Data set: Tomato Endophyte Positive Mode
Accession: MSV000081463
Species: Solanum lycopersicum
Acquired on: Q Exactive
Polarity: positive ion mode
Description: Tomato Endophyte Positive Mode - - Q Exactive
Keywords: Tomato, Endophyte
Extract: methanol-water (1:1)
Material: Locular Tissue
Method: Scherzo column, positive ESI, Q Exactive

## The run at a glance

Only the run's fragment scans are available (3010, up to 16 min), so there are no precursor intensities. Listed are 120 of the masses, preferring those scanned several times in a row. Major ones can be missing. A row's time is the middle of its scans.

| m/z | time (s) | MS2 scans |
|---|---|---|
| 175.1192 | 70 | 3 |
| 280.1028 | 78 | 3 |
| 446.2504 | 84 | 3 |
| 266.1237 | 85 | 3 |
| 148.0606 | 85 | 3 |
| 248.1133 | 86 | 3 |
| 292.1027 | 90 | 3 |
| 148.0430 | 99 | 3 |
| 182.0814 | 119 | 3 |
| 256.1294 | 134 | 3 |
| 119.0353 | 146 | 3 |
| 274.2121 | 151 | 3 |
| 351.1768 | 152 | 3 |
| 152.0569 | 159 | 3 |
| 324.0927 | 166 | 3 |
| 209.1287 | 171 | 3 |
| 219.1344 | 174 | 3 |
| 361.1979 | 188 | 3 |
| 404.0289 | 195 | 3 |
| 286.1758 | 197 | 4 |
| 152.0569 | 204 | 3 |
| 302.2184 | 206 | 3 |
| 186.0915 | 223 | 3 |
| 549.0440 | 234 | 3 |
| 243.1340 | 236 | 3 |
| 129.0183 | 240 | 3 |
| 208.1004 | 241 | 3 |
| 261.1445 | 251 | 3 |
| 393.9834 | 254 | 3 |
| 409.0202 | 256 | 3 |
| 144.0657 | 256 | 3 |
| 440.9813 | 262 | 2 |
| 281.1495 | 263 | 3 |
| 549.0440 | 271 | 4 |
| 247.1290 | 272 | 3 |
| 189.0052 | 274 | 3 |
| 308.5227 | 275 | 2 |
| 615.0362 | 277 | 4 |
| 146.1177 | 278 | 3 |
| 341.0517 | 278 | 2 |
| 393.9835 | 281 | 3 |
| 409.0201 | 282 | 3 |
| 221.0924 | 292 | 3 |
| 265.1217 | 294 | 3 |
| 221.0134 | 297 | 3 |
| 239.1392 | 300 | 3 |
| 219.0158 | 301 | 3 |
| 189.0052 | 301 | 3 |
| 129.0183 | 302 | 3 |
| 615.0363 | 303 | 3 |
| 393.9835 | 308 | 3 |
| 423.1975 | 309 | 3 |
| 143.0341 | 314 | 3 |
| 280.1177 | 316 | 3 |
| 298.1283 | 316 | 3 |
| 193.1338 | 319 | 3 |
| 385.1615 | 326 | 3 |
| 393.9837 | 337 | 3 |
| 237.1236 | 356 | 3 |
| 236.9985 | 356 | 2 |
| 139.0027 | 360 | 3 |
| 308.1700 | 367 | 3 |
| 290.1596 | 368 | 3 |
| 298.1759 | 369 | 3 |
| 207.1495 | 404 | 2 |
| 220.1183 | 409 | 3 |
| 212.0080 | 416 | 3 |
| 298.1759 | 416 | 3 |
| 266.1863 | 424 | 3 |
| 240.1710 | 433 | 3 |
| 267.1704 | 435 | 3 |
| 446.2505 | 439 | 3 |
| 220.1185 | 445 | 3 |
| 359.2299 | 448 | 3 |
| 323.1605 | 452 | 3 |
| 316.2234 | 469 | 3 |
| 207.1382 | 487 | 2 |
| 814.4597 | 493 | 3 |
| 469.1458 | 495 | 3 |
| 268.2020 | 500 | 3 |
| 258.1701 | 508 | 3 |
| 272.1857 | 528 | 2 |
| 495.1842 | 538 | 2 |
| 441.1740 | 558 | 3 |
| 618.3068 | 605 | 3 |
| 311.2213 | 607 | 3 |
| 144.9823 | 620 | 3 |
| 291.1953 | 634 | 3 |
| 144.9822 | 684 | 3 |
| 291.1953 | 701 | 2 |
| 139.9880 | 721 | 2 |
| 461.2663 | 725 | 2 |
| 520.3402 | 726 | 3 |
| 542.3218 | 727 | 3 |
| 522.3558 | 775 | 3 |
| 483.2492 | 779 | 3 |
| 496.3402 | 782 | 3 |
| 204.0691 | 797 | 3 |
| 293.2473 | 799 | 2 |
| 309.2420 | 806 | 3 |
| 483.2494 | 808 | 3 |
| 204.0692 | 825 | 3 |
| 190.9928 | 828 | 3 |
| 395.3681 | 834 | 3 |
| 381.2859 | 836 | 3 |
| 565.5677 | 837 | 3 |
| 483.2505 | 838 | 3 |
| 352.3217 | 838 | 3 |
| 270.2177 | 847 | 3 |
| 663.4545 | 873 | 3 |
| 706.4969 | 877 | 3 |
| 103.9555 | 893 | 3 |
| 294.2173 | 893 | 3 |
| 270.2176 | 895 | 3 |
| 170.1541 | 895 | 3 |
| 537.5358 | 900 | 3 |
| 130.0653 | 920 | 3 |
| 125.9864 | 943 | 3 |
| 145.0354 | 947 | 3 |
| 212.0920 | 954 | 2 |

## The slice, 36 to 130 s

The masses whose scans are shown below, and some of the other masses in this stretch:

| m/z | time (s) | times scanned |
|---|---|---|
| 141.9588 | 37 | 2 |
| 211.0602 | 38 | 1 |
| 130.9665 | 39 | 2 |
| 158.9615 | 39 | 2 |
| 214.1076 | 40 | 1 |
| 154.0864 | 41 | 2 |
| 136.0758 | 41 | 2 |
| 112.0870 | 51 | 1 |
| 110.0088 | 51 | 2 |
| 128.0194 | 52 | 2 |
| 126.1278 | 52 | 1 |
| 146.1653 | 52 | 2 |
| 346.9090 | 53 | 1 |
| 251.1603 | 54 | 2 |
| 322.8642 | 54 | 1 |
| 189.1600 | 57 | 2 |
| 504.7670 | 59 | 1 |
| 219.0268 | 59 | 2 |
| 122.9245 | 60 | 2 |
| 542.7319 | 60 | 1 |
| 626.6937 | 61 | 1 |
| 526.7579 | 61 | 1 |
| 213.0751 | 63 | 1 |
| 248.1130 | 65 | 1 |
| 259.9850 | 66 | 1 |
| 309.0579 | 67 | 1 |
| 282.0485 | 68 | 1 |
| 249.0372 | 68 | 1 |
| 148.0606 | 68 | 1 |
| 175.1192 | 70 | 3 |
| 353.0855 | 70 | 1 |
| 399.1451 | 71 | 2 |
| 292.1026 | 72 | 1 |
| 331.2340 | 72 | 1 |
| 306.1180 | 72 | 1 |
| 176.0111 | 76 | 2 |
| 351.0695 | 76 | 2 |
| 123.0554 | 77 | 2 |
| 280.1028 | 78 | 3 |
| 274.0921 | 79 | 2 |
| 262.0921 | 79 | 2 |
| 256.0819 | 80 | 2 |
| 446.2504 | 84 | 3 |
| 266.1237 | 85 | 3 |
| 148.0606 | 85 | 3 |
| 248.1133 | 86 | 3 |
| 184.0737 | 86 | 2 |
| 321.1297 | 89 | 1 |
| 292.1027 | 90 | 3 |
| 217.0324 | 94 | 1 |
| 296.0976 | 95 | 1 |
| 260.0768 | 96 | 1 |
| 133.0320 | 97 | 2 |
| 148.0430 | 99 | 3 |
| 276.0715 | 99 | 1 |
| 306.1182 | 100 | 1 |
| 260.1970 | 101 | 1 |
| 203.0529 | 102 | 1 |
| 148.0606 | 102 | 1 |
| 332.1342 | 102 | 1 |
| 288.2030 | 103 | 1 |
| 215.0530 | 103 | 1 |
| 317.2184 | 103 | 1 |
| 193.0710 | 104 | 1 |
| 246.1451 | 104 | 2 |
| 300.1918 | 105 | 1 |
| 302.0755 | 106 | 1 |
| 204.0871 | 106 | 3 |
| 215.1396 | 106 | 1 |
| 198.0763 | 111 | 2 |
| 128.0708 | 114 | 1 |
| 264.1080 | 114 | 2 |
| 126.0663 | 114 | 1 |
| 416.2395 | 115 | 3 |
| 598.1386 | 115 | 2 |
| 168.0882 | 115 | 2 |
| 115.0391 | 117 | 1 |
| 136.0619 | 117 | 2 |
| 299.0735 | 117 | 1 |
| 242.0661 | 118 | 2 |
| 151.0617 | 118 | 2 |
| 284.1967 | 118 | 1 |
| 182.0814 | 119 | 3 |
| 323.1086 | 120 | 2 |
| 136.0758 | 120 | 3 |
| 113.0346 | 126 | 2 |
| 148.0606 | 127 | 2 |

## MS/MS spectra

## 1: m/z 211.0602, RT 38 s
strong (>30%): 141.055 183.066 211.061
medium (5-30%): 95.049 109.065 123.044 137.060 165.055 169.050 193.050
Composition C10H11O5+; not identified further. Estimated probability 1.00.
Peaks:
- m/z 95.049 C6H7O+
- m/z 109.065 C7H9O+
- m/z 123.044 C7H7O2+ (loss of C3H4O3)
- m/z 137.060 C8H9O2+ (loss of C2H2O3)
- m/z 141.055 C7H9O3+ (loss of C3H2O2)
- m/z 165.055 C9H9O3+ (loss of CH2O2)
- m/z 169.050 C8H9O4+ (loss of C2H2O)
- m/z 183.066 C9H11O4+ (loss of CO)
- m/z 193.050 C10H9O4+ (loss of H2O)
- m/z 211.061 C10H11O5+ precursor

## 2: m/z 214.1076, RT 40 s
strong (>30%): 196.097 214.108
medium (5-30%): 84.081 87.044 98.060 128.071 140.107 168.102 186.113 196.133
Composition C10H16NO4+; not identified further. Estimated probability 1.00.
Peaks:
- m/z 84.081 C5H10N+
- m/z 87.044 C4H7O2+
- m/z 98.060 C5H8NO+
- m/z 128.071 C6H10NO2+ (loss of C4H6O2)
- m/z 140.107 C8H14NO+ (loss of C2H2O3)
- m/z 168.102 C9H14NO2+ (loss of CH2O2)
- m/z 186.113 C9H16NO3+ (loss of CO)
- m/z 196.097 C10H14NO3+ (loss of H2O)
- m/z 214.108 C10H16NO4+ precursor

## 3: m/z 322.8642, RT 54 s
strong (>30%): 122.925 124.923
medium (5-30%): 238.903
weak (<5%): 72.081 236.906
Likely inorganic or metal-containing ion. Estimated probability 0.80.

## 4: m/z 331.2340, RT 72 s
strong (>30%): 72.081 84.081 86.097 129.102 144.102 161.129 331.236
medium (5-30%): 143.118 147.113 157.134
C15H31N4O4+; most likely C15H30N4O4 as [M+H]+. No structure assigned. Estimated probability 0.99.
Peaks:
- m/z 72.081 C4H10N+
- m/z 84.081 C5H10N+
- m/z 86.097 C5H12N+
- m/z 129.102 C6H13N2O+
- m/z 143.118 C7H15N2O+
- m/z 144.102 C7H14NO2+
- m/z 147.113 C6H15N2O2+
- m/z 157.134 C8H17N2O+
- m/z 161.129 C7H17N2O2+
- m/z 331.236 C15H31N4O4+ precursor

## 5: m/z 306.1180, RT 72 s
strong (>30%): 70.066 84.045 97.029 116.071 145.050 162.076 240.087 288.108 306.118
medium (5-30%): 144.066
Composition C12H20NO8+; not identified further. Estimated probability 0.99.
Peaks:
- m/z 70.066 C4H8N+
- m/z 84.045 C4H6NO+
- m/z 97.029 C5H5O2+
- m/z 116.071 C5H10NO2+
- m/z 144.066 C6H10NO3+
- m/z 145.050 C6H9O4+
- m/z 162.076 C6H12NO4+
- m/z 240.087 C11H14NO5+
- m/z 288.108 C12H18NO7+ (loss of H2O)
- m/z 306.118 C12H20NO8+ precursor

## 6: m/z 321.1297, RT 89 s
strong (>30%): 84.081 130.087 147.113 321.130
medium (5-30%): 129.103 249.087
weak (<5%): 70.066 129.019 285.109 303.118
C12H21N2O8+; most likely C12H20N2O8 as [M+H]+. No structure assigned. Estimated probability 0.99. Class: Carboxylic acids and derivatives.
Candidates for C12H20N2O8 [M+H]+, with the chance of each:
- NCCCCC(NC(=O)C(O)(CC(=O)O)CC(=O)O)C(=O)O (in silico): 0.07
- NCCCCC(NC(=O)CC(O)(CC(=O)O)C(=O)O)C(=O)O (in silico): 0.05
- NC(CCCCNC(=O)C(O)(CC(=O)O)CC(=O)O)C(=O)O: 0.05
- something else: 0.83
Peaks:
- m/z 84.081 C5H10N+
- m/z 129.103 C6H13N2O+
- m/z 130.087 C6H12NO2+
- m/z 147.113 C6H15N2O2+
- m/z 249.087 C12H13N2O4+
- m/z 321.130 C12H21N2O8+ precursor

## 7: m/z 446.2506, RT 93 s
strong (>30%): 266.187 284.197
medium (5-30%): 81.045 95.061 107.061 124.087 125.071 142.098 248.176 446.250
C20H36N3O8+; most likely C20H35N3O8 as [M+H]+. No structure assigned. Estimated probability 0.78.
Peaks:
- m/z 81.045 C4H5N2+
- m/z 95.061 C5H7N2+
- m/z 107.061 C6H7N2+
- m/z 124.087 C6H10N3+
- m/z 125.071 C6H9N2O+
- m/z 142.098 C6H12N3O+
- m/z 248.176 C14H22N3O+
- m/z 266.187 C14H24N3O2+
- m/z 284.197 C14H26N3O3+
- m/z 446.250 C20H36N3O8+ precursor

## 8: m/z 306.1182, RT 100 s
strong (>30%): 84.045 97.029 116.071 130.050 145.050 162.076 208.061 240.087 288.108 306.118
Composition C12H20NO8+; not identified further. Estimated probability 0.99.
Peaks:
- m/z 84.045 C4H6NO+
- m/z 97.029 C5H5O2+
- m/z 116.071 C5H10NO2+
- m/z 130.050 C5H8NO3+
- m/z 145.050 C6H9O4+
- m/z 162.076 C6H12NO4+
- m/z 208.061 C10H10NO4+
- m/z 240.087 C11H14NO5+
- m/z 288.108 C12H18NO7+ (loss of H2O)
- m/z 306.118 C12H20NO8+ precursor

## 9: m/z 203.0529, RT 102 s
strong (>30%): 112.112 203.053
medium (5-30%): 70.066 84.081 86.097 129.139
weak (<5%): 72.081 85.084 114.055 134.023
Formula: undetermined. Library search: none.

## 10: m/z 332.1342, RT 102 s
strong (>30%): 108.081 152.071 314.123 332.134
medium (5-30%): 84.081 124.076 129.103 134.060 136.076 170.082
[M+H]+ of C14H21NO8; a weak lead is Pyridoxine + O-Hex, Cc1ncc(COC2OC(CO)C(O)C(O)C2O)c(CO)c1O or something close to it. Estimated probability 0.67. Class: Pyridines and derivatives.
Candidates for C14H21NO8 [M+H]+, with the chance of each:
- Pyridoxine + O-Hex, Cc1ncc(COC2OC(CO)C(O)C(O)C2O)c(CO)c1O: 0.24
- Cc1ncc(COCC2OC(O)C(O)C(O)C2O)c(CO)c1O: 0.06
- Cc1ncc(COC2(CO)OC(CO)C(O)C2O)c(CO)c1O: 0.04
- something else: 0.66
Peaks:
- m/z 84.081 C5H10N+
- m/z 108.081 C7H10N+
- m/z 124.076 C7H10NO+
- m/z 134.060 C8H8NO+
- m/z 136.076 C8H10NO+
- m/z 152.071 C8H10NO2+
- m/z 170.082 C8H12NO3+
- m/z 314.123 C14H20NO7+ (loss of H2O)
- m/z 332.134 C14H22NO8+ precursor

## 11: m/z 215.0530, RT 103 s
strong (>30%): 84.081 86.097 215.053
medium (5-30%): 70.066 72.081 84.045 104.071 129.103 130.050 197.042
Mass differences fit H2O to 197.042. By mass alone: 84.045 C4H6NO+. Candidate ion formulas, none certain: C5H15N2O3S2+, score 0.39. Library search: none.

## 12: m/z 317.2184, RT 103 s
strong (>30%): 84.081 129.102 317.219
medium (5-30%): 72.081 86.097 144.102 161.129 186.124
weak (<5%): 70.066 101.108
C14H29N4O4+; most likely C14H28N4O4 as [M+H]+. No structure assigned. Estimated probability 0.97. Class: Polypeptides.
Peaks:
- m/z 72.081 C4H10N+
- m/z 84.081 C5H10N+
- m/z 86.097 C5H12N+
- m/z 129.102 C6H13N2O+
- m/z 144.102 C7H14NO2+
- m/z 161.129 C7H17N2O2+
- m/z 186.124 C8H16N3O2+
- m/z 317.219 C14H29N4O4+ precursor

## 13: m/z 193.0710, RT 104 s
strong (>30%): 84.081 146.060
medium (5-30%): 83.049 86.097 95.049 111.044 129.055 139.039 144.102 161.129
Mass differences fit CH2O2 + H2O to 129.055. By mass alone: 129.055 C6H9O3+, 83.049 C5H7O+. Formula: undetermined. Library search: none.

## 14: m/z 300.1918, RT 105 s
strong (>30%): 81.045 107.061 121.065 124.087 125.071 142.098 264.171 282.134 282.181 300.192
Composition C14H26N3O4+; not identified further. Another ion of the same compound would help confirm this. Estimated probability 0.93.
Peaks:
- m/z 81.045 C4H5N2+
- m/z 107.061 C6H7N2+
- m/z 121.065 C8H9O+
- m/z 124.087 C6H10N3+
- m/z 125.071 C6H9N2O+
- m/z 142.098 C6H12N3O+
- m/z 264.171 C14H22N3O2+ (loss of 2 H2O)
- m/z 282.181 C14H24N3O3+ (loss of H2O)
- m/z 300.192 C14H26N3O4+ precursor

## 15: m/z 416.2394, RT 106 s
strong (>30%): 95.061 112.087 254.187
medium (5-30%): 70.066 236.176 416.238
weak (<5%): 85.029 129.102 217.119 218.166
C19H34N3O7+; most likely C19H33N3O7 as [M+H]+. No structure assigned. Estimated probability 0.79.
Peaks:
- m/z 70.066 C4H8N+
- m/z 95.061 C5H7N2+
- m/z 112.087 C5H10N3+
- m/z 236.176 C13H22N3O+
- m/z 254.187 C13H24N3O2+
- m/z 416.238 C19H34N3O7+ precursor

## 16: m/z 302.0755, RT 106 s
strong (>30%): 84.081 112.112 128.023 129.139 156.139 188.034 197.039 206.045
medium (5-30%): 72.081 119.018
By mass alone: 84.081 C5H10N+, 72.081 C4H10N+. Formula: undetermined. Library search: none.

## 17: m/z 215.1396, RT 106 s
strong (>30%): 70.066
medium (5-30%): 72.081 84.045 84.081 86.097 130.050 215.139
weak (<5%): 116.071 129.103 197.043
[M+H]+ of C10H18N2O3; probably H-Pro-Val-OH, CC(C)C(NC(=O)C1CCCN1)C(=O)O or a near isomer. Estimated probability 0.76. Class: Carboxylic acids and derivatives.
Peaks:
- m/z 70.066 C4H8N+
- m/z 72.081 C4H10N+
- m/z 84.045 C4H6NO+
- m/z 84.081 C5H10N+
- m/z 86.097 C5H12N+
- m/z 130.050 C5H8NO3+ (loss of C5H11N)
- m/z 215.139 C10H19N2O3+ precursor

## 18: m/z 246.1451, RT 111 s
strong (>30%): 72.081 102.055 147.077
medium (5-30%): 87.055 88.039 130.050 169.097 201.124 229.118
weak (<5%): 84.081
C10H20N3O4+; most likely C10H19N3O4 as [M+H]+. No structure assigned. Estimated probability 0.99. Class: Carboxylic acids and derivatives.
Candidates for C10H19N3O4 [M+H]+, with the chance of each:
- H-Val-Gln-OH, CC(C)C(N)C(=O)NC(CCC(N)=O)C(=O)O: 0.10
- COC(=O)C(CC(N)=O)NC(=O)C(N)C(C)C (in silico): 0.03
- something else: 0.87
Peaks:
- m/z 72.081 C4H10N+
- m/z 84.081 C5H10N+
- m/z 87.055 C3H7N2O+
- m/z 88.039 C3H6NO2+
- m/z 102.055 C4H8NO2+
- m/z 130.050 C5H8NO3+
- m/z 147.077 C5H11N2O3+ (loss of C5H9NO)
- m/z 169.097 C8H13N2O2+ (loss of C2H7NO2)
- m/z 201.124 C9H17N2O3+ (loss of CH3NO)
- m/z 229.118 C10H17N2O4+ (loss of NH3)

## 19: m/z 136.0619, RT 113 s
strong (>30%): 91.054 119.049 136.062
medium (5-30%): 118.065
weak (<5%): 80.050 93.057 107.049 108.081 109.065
Composition C5H6N5+; not identified further. Much of the strong signal is not assigned to this ion.

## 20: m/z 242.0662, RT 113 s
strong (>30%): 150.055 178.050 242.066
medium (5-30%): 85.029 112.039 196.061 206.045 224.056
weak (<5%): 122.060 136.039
C10H12NO6+; most likely C10H11NO6 as [M+H]+. No structure assigned. Estimated probability 0.89. Class: Carboxylic acids and derivatives.
Candidates for C10H11NO6 [M+H]+, with the chance of each:
- 2-(3-methyl-2,5-dioxopyrrol-1-yl)pentanedioic acid, CC1=CC(=O)N(C(CCC(=O)O)C(=O)O)C1=O: 0.42
- 2-(4-methyl-2,5-dioxopyrrol-3-yl)pentanedioic acid, CC1=C(C(CCC(=O)O)C(=O)O)C(=O)NC1=O: 0.04
- something else: 0.54
Peaks:
- m/z 85.029 C4H5O2+
- m/z 112.039 C5H6NO2+
- m/z 150.055 C8H8NO2+ (loss of C2H4O4)
- m/z 178.050 C9H8NO3+ (loss of CH2O2 + H2O)
- m/z 196.061 C9H10NO4+ (loss of CH2O2)
- m/z 206.045 C10H8NO4+ (loss of 2 H2O)
- m/z 224.056 C10H10NO5+ (loss of H2O)
- m/z 242.066 C10H12NO6+ precursor

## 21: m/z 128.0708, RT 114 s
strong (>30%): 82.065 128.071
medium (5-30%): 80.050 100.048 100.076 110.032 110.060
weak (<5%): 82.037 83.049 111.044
Composition C6H10NO2+; not identified further. Estimated probability 1.00.
Peaks:
- m/z 80.050 C5H6N+ (loss of CH4O2)
- m/z 82.065 C5H8N+ (loss of CH2O2)
- m/z 83.049 C5H7O+ (loss of CH3NO)
- m/z 100.076 C5H10NO+ (loss of CO)
- m/z 110.060 C6H8NO+ (loss of H2O)
- m/z 111.044 C6H7O2+ (loss of NH3)
- m/z 128.071 C6H10NO2+ precursor

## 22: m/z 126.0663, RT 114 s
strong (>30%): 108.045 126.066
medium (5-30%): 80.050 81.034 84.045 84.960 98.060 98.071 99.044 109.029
C5H8N3O+; most likely C5H7N3O as [M+H]+. No structure assigned.

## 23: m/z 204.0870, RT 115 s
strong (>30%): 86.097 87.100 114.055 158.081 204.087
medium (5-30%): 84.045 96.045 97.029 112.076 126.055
Composition C8H14NO5+; not identified further. Estimated probability 1.00.
Candidates, with the chance of each:
- CN(C=O)C1C(O)OC(CO)C(O)C1O as [M+H-H2O]+: 0.14
- CC1=NC2C(O1)OC(CO)C(O)C2O as [M+H]+: 0.04
- something else: 0.82
Peaks:
- m/z 84.045 C4H6NO+
- m/z 86.097 C5H12N+
- m/z 96.045 C5H6NO+
- m/z 97.029 C5H5O2+
- m/z 112.076 C6H10NO+ (loss of C2H4O4)
- m/z 114.055 C5H8NO2+ (loss of C3H6O3)
- m/z 126.055 C6H8NO2+ (loss of C2H6O3)
- m/z 158.081 C7H12NO3+ (loss of CH2O2)
- m/z 204.087 C8H14NO5+ precursor

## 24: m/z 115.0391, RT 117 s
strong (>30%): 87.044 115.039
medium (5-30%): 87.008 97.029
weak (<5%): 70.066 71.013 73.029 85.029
Composition C5H7O3+; not identified further. Estimated probability 1.00.
Peaks:
- m/z 87.008 C3H3O3+ (loss of C2H4)
- m/z 87.044 C4H7O2+ (loss of CO)
- m/z 97.029 C5H5O2+ (loss of H2O)
- m/z 115.039 C5H7O3+ precursor

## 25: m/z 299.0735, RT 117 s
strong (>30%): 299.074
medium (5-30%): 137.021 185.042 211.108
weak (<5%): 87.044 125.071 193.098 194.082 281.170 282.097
Mass differences fit C6H10O5 to 137.021. By mass alone: 125.071 C6H9N2O+, 87.044 C4H7O2+. Formula: undetermined. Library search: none.

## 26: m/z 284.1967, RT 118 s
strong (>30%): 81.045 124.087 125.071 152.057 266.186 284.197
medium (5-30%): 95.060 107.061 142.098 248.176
C14H26N3O3+; most likely C14H25N3O3 as [M+H]+. No structure assigned. Estimated probability 0.99.
Candidates for C14H25N3O3 [M+H]+, with the chance of each:
- CCCCCC(O)CC(=O)NC(CO)Cc1cnc[nH]1 (in silico): 0.07
- CCC(O)CCCCC(=O)NC(CO)Cc1cnc[nH]1 (in silico): 0.03
- O=C(CCCCCCCO)NC(CO)Cc1cnc[nH]1 (in silico): 0.03
- something else: 0.87
Peaks:
- m/z 81.045 C4H5N2+
- m/z 95.060 C5H7N2+
- m/z 107.061 C6H7N2+
- m/z 124.087 C6H10N3+
- m/z 125.071 C6H9N2O+
- m/z 142.098 C6H12N3O+
- m/z 248.176 C14H22N3O+ (loss of 2 H2O)
- m/z 266.186 C14H24N3O2+ (loss of H2O)
- m/z 284.197 C14H26N3O3+ precursor

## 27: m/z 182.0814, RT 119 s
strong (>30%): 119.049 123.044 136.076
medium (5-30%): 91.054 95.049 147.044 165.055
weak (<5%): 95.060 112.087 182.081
Composition C9H12NO3+; not identified further. Estimated probability 1.00. Class: Carboxylic acids and derivatives.
Peaks:
- m/z 91.054 C7H7+ (loss of C2H5NO3)
- m/z 95.049 C6H7O+ (loss of C3H5NO2)
- m/z 119.049 C8H7O+ (loss of CH5NO2)
- m/z 123.044 C7H7O2+ (loss of C2H5NO)
- m/z 136.076 C8H10NO+ (loss of CH2O2)
- m/z 147.044 C9H7O2+ (loss of H2O + NH3)
- m/z 165.055 C9H9O3+ (loss of NH3)
- m/z 182.081 C9H12NO3+ precursor

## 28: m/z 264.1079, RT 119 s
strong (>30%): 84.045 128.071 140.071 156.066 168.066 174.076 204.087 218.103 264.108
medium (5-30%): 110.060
C10H18NO7+; most likely C10H17NO7 as [M+H]+. No structure assigned. Estimated probability 0.99. Class: Carboxylic acids and derivatives.
Candidates for C10H17NO7 [M+H]+, with the chance of each:
- CC(O)C(NC(CCCC(=O)O)C(=O)O)C(=O)O: 0.27
- something else: 0.73
Peaks:
- m/z 84.045 C4H6NO+
- m/z 110.060 C6H8NO+
- m/z 128.071 C6H10NO2+
- m/z 140.071 C7H10NO2+
- m/z 156.066 C7H10NO3+
- m/z 168.066 C8H10NO3+
- m/z 174.076 C7H12NO4+ (loss of C3H6O3)
- m/z 204.087 C8H14NO5+ (loss of C2H4O2)
- m/z 218.103 C9H16NO5+ (loss of CH2O2)
- m/z 264.108 C10H18NO7+ precursor

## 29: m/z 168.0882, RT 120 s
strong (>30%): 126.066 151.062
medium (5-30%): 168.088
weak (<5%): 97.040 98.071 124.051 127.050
C6H10N5O+; most likely C6H9N5O as [M+H]+. No structure assigned. Estimated probability 0.99. Class: Diazines.
Peaks:
- m/z 126.066 C5H8N3O+ (loss of CH2N2)
- m/z 151.062 C6H7N4O+ (loss of NH3)
- m/z 168.088 C6H10N5O+ precursor

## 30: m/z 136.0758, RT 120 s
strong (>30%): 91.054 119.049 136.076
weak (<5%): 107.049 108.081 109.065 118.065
Composition C8H10NO+; not identified further. Possibly formed in the source. Estimated probability 1.00.
Peaks:
- m/z 91.054 C7H7+ (loss of CH3NO)
- m/z 118.065 C8H8N+ (loss of H2O)
- m/z 119.049 C8H7O+ (loss of NH3)
- m/z 136.076 C8H10NO+ precursor

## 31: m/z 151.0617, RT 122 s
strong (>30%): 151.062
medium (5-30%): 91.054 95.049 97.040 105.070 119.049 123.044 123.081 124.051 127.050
Appears at about the same time as scan 29, and together they fit one molecule, C6H9N5O, as [M+H]+ there and [M+H-NH3]+ here. The ion is then C6H7N4O+.

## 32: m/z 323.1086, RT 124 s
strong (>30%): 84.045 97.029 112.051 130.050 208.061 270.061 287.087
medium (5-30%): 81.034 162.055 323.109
C11H19N2O9+; most likely C11H18N2O9 as [M+H]+. No structure assigned. Estimated probability 0.95. Class: Carboxylic acids and derivatives.
Peaks:
- m/z 81.034 C5H5O+
- m/z 84.045 C4H6NO+
- m/z 97.029 C5H5O2+
- m/z 130.050 C5H8NO3+
- m/z 162.055 C9H8NO2+
- m/z 208.061 C10H10NO4+
- m/z 270.061 C11H12NO7+ (loss of 2 H2O + NH3)
- m/z 287.087 C11H15N2O7+ (loss of 2 H2O)
- m/z 323.109 C11H19N2O9+ precursor

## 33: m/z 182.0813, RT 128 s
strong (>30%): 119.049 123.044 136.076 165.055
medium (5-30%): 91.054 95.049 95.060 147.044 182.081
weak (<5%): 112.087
Composition C9H12NO3+; not identified further. Estimated probability 1.00. Class: Carboxylic acids and derivatives. Possibly formed in the source.
Peaks:
- m/z 91.054 C7H7+ (loss of C2H5NO3)
- m/z 95.049 C6H7O+ (loss of C3H5NO2)
- m/z 119.049 C8H7O+ (loss of CH5NO2)
- m/z 123.044 C7H7O2+ (loss of C2H5NO)
- m/z 136.076 C8H10NO+ (loss of CH2O2)
- m/z 147.044 C9H7O2+ (loss of H2O + NH3)
- m/z 165.055 C9H9O3+ (loss of NH3)
- m/z 182.081 C9H12NO3+ precursor

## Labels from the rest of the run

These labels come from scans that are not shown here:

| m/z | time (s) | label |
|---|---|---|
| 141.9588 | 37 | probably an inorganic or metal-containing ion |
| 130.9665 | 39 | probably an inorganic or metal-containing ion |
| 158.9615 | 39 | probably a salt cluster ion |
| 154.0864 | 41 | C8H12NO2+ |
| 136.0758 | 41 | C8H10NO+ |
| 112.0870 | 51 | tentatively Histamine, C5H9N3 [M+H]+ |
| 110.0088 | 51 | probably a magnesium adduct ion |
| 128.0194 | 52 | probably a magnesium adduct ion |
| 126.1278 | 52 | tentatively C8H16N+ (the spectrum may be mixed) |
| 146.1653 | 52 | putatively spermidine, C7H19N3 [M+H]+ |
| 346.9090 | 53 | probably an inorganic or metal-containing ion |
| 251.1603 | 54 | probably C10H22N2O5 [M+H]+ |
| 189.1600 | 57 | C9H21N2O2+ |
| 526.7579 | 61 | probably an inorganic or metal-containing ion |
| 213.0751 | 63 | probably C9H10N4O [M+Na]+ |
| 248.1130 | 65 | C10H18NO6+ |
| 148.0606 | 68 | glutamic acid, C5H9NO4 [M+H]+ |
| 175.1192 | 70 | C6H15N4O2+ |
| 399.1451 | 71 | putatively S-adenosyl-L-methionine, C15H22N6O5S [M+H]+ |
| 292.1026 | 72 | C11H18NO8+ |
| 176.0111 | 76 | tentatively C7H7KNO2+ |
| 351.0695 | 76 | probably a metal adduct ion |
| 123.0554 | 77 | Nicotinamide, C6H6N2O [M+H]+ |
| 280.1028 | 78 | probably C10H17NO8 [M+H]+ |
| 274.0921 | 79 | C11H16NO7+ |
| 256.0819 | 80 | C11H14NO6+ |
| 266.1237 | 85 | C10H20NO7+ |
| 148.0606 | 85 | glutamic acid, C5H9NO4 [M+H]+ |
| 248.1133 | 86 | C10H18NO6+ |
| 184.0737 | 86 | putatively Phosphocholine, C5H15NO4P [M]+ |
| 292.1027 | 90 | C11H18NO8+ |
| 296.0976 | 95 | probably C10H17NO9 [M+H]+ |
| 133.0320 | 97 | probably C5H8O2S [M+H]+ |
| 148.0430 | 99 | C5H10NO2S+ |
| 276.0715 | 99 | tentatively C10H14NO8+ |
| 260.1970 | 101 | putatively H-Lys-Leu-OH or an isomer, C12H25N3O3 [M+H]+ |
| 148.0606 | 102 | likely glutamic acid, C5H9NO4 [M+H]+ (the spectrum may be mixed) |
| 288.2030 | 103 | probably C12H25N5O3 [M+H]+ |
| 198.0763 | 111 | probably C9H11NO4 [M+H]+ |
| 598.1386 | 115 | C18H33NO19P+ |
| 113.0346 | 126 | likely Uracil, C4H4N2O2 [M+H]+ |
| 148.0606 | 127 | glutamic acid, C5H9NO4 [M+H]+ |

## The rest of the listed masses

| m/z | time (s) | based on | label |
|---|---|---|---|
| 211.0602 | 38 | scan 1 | C10H11O5+ |
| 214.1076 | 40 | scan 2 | C10H16NO4+ |
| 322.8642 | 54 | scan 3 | probably an inorganic or metal-containing ion |
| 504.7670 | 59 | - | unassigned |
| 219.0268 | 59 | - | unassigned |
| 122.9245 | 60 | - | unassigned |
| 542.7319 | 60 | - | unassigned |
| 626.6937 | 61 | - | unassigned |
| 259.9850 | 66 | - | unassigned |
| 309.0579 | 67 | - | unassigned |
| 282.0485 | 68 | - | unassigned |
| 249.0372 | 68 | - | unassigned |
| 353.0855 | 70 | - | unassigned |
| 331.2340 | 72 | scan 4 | probably C15H30N4O4 [M+H]+ |
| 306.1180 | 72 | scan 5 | C12H20NO8+ |
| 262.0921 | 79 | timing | probably [M+H-H2O]+ of the molecule that gives 280.1028 (C10H17NO8) |
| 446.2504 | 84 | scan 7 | probably C20H35N3O8 [M+H]+ |
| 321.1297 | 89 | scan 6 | probably C12H20N2O8 [M+H]+ |
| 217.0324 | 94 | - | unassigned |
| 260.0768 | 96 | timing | probably [M+H-2H2O]+ of the molecule that gives 296.0976 (C10H17NO9) |
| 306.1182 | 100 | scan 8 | C12H20NO8+ |
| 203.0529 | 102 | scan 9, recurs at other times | unassigned (perhaps background, or a peak's tail) |
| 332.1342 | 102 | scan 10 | tentatively Pyridoxine + O-Hex or an isomer, C14H21NO8 [M+H]+ |
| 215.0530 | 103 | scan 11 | unassigned |
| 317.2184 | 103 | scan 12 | probably C14H28N4O4 [M+H]+ |
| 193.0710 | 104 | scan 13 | unassigned |
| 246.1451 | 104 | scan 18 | probably C10H19N3O4 [M+H]+ |
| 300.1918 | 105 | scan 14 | probably C14H26N3O4+ |
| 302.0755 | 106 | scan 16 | unassigned |
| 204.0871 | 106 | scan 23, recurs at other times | C8H14NO5+ (perhaps background, or a peak's tail) |
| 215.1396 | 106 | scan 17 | likely H-Pro-Val-OH or an isomer, C10H18N2O3 [M+H]+ |
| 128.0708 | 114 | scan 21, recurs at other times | C6H10NO2+ (perhaps background, or a peak's tail) |
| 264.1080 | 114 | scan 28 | probably C10H17NO7 [M+H]+ |
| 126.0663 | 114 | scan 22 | probably C5H7N3O [M+H]+ |
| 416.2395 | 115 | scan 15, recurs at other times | probably C19H33N3O7 [M+H]+ (perhaps background, or a peak's tail) |
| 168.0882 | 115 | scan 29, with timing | probably [M+NH4]+ of the molecule that gives 151.0617 (C6H6N4O) |
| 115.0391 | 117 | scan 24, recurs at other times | C5H7O3+ (perhaps background, or a peak's tail) |
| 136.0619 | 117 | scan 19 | probably C5H6N5+ (the spectrum may be mixed) |
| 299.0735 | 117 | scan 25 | unassigned |
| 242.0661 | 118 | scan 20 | probably C10H11NO6 [M+H]+ |
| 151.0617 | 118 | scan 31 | probably C6H6N4O [M+H]+ |
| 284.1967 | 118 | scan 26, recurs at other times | probably C14H25N3O3 [M+H]+ (perhaps background, or a peak's tail) |
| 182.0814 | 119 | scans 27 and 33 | C9H12NO3+ |
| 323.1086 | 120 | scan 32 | probably C11H18N2O9 [M+H]+ |
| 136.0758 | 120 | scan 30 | C8H10NO+ |

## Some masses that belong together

- At 78 s, 2 masses probably come from one molecule, C10H17NO8: 280.1028 [M+H]+ and 262.0921 [M+H-H2O]+.
- At 95 s, 2 masses probably come from one molecule, C10H17NO9: 296.0976 [M+H]+ and 260.0768 [M+H-2H2O]+.
- At 118 s, 2 masses probably come from one molecule, C6H6N4O: 151.0617 [M+H]+ and 168.0882 [M+NH4]+.